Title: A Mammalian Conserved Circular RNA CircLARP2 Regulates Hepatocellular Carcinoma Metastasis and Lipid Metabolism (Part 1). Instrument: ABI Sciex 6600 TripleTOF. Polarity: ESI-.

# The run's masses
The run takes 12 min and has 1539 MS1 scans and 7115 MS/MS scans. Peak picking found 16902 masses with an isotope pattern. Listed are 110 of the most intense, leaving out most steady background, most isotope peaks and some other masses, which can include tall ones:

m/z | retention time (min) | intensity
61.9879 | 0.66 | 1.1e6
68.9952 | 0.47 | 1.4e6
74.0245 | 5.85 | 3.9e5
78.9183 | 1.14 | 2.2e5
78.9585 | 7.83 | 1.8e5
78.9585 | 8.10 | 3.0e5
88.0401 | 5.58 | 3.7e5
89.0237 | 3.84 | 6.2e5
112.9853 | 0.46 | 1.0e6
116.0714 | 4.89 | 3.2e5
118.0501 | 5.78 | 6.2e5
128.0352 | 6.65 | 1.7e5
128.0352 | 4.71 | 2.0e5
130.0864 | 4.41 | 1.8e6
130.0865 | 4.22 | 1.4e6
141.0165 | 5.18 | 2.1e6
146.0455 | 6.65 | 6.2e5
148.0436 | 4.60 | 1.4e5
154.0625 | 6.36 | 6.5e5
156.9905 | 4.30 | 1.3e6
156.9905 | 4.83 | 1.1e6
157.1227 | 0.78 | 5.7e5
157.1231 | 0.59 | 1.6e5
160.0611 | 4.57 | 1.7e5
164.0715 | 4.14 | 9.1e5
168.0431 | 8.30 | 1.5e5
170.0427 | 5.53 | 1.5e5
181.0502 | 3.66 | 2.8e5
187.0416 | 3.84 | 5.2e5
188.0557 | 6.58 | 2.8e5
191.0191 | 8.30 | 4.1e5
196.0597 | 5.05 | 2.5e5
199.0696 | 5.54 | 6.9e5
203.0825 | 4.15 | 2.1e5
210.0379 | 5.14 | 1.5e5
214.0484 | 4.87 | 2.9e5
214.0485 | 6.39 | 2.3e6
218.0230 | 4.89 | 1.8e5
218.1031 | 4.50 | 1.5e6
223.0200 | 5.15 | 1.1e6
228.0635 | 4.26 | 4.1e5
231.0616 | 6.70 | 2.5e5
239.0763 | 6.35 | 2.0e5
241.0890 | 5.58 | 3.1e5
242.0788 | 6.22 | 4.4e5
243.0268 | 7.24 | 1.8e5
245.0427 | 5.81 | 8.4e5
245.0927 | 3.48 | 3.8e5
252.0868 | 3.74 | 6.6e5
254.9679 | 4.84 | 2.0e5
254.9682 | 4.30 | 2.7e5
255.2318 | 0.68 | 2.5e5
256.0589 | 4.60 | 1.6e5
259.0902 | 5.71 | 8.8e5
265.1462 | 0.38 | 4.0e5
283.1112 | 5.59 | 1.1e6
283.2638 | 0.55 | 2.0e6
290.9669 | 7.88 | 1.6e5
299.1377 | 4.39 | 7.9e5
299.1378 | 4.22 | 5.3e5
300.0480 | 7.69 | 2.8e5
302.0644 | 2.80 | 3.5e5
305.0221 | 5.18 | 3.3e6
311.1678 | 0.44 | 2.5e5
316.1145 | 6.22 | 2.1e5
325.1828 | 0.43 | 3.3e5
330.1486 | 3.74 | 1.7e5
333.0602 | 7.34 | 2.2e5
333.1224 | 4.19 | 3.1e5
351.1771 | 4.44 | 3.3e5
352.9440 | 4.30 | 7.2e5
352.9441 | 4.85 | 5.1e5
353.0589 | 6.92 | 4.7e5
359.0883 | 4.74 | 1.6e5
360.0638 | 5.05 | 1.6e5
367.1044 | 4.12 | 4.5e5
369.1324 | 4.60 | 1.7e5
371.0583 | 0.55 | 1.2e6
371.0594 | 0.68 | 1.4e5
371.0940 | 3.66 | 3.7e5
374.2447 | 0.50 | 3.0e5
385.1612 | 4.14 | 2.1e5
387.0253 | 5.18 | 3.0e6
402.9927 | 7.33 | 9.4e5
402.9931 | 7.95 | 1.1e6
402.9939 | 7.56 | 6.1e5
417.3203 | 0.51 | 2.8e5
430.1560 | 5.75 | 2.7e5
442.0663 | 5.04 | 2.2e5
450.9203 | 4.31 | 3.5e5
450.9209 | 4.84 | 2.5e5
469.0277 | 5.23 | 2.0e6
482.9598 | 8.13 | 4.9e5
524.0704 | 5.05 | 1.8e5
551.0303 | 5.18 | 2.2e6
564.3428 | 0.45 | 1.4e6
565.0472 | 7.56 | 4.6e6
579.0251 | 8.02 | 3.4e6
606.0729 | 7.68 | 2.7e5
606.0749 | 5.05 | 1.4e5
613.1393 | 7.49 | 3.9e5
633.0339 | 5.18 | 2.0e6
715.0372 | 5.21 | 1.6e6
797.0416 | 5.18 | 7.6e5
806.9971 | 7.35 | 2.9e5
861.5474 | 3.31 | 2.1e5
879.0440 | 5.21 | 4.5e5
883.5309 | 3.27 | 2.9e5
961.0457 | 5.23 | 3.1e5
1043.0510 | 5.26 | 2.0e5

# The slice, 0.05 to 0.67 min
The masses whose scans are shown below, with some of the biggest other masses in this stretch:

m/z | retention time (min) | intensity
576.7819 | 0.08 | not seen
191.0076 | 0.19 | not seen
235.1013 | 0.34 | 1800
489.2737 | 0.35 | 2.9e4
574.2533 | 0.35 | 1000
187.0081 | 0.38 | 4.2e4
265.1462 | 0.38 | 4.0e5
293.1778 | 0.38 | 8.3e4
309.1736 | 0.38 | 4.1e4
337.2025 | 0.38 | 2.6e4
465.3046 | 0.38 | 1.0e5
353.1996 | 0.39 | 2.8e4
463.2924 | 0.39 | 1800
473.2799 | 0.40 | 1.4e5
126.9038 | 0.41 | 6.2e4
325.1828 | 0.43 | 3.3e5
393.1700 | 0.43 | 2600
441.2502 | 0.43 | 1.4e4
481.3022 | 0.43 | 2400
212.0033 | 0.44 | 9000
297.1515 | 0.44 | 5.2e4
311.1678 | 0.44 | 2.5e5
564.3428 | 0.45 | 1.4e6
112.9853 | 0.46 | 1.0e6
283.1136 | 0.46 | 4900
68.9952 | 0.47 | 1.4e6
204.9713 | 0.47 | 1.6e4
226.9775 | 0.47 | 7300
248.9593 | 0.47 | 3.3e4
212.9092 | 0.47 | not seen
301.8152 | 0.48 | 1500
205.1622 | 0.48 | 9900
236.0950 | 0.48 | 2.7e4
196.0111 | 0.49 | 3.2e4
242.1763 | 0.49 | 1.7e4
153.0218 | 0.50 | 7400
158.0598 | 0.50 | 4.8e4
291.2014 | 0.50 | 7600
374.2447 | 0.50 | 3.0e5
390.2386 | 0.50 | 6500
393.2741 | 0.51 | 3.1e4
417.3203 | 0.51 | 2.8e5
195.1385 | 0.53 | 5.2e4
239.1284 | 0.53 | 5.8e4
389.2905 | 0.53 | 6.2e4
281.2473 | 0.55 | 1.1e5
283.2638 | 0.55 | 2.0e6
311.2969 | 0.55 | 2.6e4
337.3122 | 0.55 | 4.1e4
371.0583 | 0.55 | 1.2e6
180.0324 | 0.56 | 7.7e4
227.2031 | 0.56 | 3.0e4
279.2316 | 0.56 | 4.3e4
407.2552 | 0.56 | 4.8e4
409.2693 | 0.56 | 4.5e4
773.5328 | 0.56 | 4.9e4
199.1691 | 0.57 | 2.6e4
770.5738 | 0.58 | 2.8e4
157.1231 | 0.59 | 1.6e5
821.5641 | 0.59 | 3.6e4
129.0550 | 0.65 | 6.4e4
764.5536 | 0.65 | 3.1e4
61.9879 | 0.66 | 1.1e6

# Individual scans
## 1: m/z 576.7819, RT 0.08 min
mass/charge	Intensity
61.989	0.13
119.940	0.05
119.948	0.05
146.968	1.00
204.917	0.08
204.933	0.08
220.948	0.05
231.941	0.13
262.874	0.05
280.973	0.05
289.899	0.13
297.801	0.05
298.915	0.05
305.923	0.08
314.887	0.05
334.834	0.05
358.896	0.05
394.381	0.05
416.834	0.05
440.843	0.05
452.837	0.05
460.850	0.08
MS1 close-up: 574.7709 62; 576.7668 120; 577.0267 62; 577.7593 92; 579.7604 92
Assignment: Reads as inorganic or metal-containing ion. Confidence 0.65.

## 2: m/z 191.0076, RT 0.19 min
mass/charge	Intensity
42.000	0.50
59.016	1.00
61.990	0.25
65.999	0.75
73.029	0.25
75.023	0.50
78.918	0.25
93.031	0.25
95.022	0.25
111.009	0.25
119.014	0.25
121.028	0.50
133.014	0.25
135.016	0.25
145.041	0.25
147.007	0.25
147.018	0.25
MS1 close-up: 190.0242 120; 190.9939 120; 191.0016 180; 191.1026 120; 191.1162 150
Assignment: Neutral losses: CO2 to 147.018, H3PO4 to 93.031. Small ions: 111.009 C5H3O3-.

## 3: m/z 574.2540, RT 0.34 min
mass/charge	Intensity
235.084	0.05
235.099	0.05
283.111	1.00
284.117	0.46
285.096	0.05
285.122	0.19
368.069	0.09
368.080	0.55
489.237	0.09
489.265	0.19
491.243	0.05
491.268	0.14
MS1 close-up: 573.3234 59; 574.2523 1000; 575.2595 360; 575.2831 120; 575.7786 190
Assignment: Formula candidates: C30H41NO8P-, score 0.14.

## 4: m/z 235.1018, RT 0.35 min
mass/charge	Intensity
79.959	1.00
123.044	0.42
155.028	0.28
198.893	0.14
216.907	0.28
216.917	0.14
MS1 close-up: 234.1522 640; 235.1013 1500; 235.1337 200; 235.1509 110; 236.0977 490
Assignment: Formula candidates: C10H19O4S-, score 0.26.

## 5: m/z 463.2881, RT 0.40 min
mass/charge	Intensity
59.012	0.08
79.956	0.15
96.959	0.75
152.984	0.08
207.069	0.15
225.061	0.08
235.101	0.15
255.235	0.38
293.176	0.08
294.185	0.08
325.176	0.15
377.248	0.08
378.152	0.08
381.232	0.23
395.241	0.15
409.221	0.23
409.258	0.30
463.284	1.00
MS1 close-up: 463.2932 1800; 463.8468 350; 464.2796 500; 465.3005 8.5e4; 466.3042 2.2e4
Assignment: Formula candidates: C27H43O4S-, score 0.23. Neutral losses: 3 H2O to 409.258.

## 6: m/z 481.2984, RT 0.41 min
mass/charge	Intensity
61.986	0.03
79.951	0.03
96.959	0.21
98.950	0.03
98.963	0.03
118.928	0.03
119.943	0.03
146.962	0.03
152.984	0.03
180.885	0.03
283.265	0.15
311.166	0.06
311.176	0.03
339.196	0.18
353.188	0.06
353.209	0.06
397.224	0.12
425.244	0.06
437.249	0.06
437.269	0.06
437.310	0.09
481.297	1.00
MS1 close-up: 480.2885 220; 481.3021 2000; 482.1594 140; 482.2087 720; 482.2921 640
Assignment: Ion formula probably C27H45O5S-.

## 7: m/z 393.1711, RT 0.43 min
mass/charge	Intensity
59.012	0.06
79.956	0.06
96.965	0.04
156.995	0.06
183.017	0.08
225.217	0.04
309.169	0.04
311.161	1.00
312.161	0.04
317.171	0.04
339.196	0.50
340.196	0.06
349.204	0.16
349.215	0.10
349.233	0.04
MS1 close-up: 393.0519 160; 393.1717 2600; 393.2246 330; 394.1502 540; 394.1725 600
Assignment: Tentatively Dodecylbenzenesulfonic acid, CCCCCCCCCCCCc1ccc(S(=O)(=O)O)cc1 or a related isomer (C18H30O3S, [M-H+HCOONa]-). Another ion of the same compound would help confirm this. Confidence 0.65.
Peak assignments: 156.995: C4H6NaO3S-

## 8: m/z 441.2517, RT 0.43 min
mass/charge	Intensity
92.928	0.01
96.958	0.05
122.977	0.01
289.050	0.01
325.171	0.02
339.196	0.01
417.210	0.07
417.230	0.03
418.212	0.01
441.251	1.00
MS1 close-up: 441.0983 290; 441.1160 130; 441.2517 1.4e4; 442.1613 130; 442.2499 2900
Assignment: Ion formula probably C20H41O8S-. Another ion of the same compound would help confirm this.

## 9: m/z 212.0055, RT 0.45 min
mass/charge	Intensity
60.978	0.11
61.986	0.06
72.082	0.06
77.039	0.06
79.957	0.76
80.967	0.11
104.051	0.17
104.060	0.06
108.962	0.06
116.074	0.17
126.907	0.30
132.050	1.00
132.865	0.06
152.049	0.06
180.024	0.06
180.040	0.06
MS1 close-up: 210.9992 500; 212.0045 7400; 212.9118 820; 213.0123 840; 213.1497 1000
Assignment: Formula candidates: C5H10NO4S2-, score 0.15. Neutral losses: SO3 to 132.050.

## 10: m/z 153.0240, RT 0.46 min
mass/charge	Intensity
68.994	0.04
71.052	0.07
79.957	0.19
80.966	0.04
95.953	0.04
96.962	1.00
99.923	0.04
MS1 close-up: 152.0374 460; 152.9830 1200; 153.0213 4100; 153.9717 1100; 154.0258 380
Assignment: Ion C4H9O4S-, likely [M-H]- of C4H10O4S; structure open. Some main peaks are unassigned, so the spectrum may be mixed.

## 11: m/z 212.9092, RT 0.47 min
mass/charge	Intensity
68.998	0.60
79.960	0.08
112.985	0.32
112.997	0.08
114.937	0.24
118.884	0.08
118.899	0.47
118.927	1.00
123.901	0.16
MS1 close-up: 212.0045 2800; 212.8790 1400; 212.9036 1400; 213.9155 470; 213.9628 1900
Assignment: Reads as inorganic or metal-containing ion. Confidence 0.80.

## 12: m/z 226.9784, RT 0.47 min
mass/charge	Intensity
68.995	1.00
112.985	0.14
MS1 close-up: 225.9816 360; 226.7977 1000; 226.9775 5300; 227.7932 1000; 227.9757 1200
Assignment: Composition C4HF6O4-; not identified further. Confidence 0.95.
Peak assignments: 112.985: C2F3O2- | 68.995: CF3-

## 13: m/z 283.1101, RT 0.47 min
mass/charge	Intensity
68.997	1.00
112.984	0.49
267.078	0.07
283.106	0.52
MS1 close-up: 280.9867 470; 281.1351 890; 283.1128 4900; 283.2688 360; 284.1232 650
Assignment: Ion formula probably C16H15N2O3-. A better scan would help confirm this. Some main peaks are unassigned, so the spectrum may be mixed.

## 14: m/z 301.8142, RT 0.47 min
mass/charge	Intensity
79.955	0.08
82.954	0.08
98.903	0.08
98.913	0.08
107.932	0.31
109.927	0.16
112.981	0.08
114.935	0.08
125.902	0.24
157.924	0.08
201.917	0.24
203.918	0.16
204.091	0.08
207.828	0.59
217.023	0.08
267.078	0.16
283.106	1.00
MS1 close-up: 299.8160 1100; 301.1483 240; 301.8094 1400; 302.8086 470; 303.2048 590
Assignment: Reads as inorganic or metal-containing ion. Confidence 0.65.

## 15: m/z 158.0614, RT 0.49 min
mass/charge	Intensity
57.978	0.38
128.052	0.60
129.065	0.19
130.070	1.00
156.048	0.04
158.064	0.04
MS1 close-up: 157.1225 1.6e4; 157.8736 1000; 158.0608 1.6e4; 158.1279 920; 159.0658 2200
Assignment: Ion C10H8NO-, likely [M-H]- of C10H9NO; structure open.

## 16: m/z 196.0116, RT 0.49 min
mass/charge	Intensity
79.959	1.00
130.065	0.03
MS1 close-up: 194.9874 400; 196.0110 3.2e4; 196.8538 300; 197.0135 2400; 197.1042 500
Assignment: Ion C5H10NO3S2-, likely [M-H]- of C5H11NO3S2; structure open. Confidence 0.96.
Chance of each structure for C5H11NO3S2 [M-H]-: CCN(CC)C(=S)S(=O)(=O)O (in silico) 15% | none of these 85%

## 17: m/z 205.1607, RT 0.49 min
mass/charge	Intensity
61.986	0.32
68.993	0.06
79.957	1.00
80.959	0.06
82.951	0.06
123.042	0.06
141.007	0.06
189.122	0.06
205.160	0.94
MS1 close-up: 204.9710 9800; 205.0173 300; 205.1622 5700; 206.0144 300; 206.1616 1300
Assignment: Composition C14H21O-; not identified further. A better scan would help confirm this. Some main peaks are unassigned, so the spectrum may be mixed. The spectrum may be mixed.

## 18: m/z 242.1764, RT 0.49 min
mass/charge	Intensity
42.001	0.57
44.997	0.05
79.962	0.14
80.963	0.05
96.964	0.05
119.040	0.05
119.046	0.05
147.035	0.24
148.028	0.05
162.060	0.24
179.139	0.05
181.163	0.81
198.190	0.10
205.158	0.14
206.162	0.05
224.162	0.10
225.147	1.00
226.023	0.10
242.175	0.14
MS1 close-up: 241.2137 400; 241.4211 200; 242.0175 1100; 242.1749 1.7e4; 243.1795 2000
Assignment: Ion formula probably C13H24NO3-. The call may need more than this one scan. Some main peaks are unassigned, so the spectrum may be mixed.

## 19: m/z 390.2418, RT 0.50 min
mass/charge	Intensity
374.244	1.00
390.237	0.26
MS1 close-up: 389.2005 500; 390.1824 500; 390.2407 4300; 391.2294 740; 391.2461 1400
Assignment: Formula candidates: C19H37NO5P-, score 0.16.

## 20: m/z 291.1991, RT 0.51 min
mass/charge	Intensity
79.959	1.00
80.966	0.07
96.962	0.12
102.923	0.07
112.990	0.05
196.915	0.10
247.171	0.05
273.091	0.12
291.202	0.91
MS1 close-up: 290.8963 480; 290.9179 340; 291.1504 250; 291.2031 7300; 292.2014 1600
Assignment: Ion formula probably C15H31O3S-. Another ion of the same compound would help confirm this. Confidence 0.73.
Peak assignments: 291.202: precursor | 80.966: HO3S-

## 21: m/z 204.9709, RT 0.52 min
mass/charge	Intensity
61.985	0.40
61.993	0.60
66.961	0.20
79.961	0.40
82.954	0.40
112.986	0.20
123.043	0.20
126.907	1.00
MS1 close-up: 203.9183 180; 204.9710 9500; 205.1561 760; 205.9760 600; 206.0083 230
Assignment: Reads as inorganic or metal-containing ion. Confidence 0.65.

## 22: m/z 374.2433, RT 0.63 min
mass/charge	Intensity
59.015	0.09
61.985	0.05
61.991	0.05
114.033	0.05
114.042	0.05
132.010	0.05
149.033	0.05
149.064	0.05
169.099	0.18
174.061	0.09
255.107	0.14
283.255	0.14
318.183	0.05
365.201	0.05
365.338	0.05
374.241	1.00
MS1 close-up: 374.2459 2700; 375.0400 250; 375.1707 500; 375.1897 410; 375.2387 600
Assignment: Neutral losses: C4H8 to 318.183. Small ions: 59.015 C2H3O2-.

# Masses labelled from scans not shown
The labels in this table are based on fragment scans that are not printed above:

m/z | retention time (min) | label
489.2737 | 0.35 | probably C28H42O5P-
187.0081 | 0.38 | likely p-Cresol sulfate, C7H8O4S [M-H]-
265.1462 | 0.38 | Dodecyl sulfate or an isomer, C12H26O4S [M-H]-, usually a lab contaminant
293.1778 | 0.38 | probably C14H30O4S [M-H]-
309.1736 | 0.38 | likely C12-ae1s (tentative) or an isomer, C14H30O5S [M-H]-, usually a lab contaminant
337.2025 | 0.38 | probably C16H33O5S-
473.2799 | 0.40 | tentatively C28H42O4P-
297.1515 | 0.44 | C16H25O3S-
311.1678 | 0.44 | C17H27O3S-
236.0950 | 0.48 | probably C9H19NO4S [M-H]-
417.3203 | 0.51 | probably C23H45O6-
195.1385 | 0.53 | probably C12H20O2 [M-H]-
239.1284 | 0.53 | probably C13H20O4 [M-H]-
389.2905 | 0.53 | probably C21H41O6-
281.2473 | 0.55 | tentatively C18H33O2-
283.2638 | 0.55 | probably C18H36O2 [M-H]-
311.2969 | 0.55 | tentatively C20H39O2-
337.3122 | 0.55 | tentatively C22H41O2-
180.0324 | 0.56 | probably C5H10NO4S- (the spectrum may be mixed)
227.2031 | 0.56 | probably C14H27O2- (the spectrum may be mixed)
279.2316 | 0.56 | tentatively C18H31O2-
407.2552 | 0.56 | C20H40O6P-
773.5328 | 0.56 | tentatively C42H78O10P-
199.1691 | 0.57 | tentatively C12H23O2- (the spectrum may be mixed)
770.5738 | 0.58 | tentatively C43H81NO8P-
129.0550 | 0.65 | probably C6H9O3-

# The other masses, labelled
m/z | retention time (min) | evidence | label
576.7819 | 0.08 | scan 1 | probably an inorganic or metal-containing ion (not in the survey scan, so doubtful)
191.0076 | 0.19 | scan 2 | unassigned
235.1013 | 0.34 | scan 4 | unassigned
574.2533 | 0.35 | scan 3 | unassigned
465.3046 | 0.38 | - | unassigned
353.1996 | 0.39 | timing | probably [M+CH3COO]- of the molecule that gives 293.1778 (C14H30O4S)
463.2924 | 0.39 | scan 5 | unassigned
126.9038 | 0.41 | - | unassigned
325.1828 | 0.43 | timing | probably [M-H]- of the molecule that gives 393.1700 (tentatively Dodecylbenzenesulfonic acid or an isomer), usually a lab contaminant
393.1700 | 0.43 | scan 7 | tentatively Dodecylbenzenesulfonic acid or an isomer, C18H30O3S [M-H+HCOONa]-, usually a lab contaminant
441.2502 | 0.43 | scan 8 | tentatively C20H41O8S-
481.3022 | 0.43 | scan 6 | tentatively C27H45O5S-
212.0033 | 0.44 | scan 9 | unassigned
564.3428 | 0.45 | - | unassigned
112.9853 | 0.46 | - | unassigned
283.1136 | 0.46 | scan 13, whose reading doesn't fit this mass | unassigned
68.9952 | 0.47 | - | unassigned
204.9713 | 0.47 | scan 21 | probably an inorganic or metal-containing ion
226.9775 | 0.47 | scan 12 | C4HF6O4-
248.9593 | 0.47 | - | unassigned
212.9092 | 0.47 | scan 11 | probably an inorganic or metal-containing ion (not in the survey scan, so doubtful)
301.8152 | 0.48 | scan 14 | probably an inorganic or metal-containing ion
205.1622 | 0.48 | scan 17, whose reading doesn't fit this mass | unassigned
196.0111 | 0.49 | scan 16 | probably C5H11NO3S2 [M-H]-
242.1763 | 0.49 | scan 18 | tentatively C13H24NO3- (the spectrum may be mixed)
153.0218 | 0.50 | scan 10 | probably C4H10O4S [M-H]- (the spectrum may be mixed)
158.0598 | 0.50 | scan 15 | probably C10H9NO [M-H]-
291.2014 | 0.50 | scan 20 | tentatively C15H31O3S-
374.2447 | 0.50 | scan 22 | unassigned
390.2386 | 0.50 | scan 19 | unassigned
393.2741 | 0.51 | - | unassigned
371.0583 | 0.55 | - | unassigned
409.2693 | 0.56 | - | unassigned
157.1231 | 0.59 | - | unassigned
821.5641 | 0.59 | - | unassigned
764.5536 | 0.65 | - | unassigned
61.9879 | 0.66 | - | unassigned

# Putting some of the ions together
- At 0.38 min, 2 masses probably come from one molecule, C14H30O4S: 293.1778 [M-H]- and 353.1996 [M+CH3COO]-.
- At 0.43 min, 2 masses probably come from one molecule, tentatively Dodecylbenzenesulfonic acid or an isomer (C18H30O3S), usually a lab contaminant: 393.1700 [M-H+HCOONa]- and 325.1828 [M-H]-.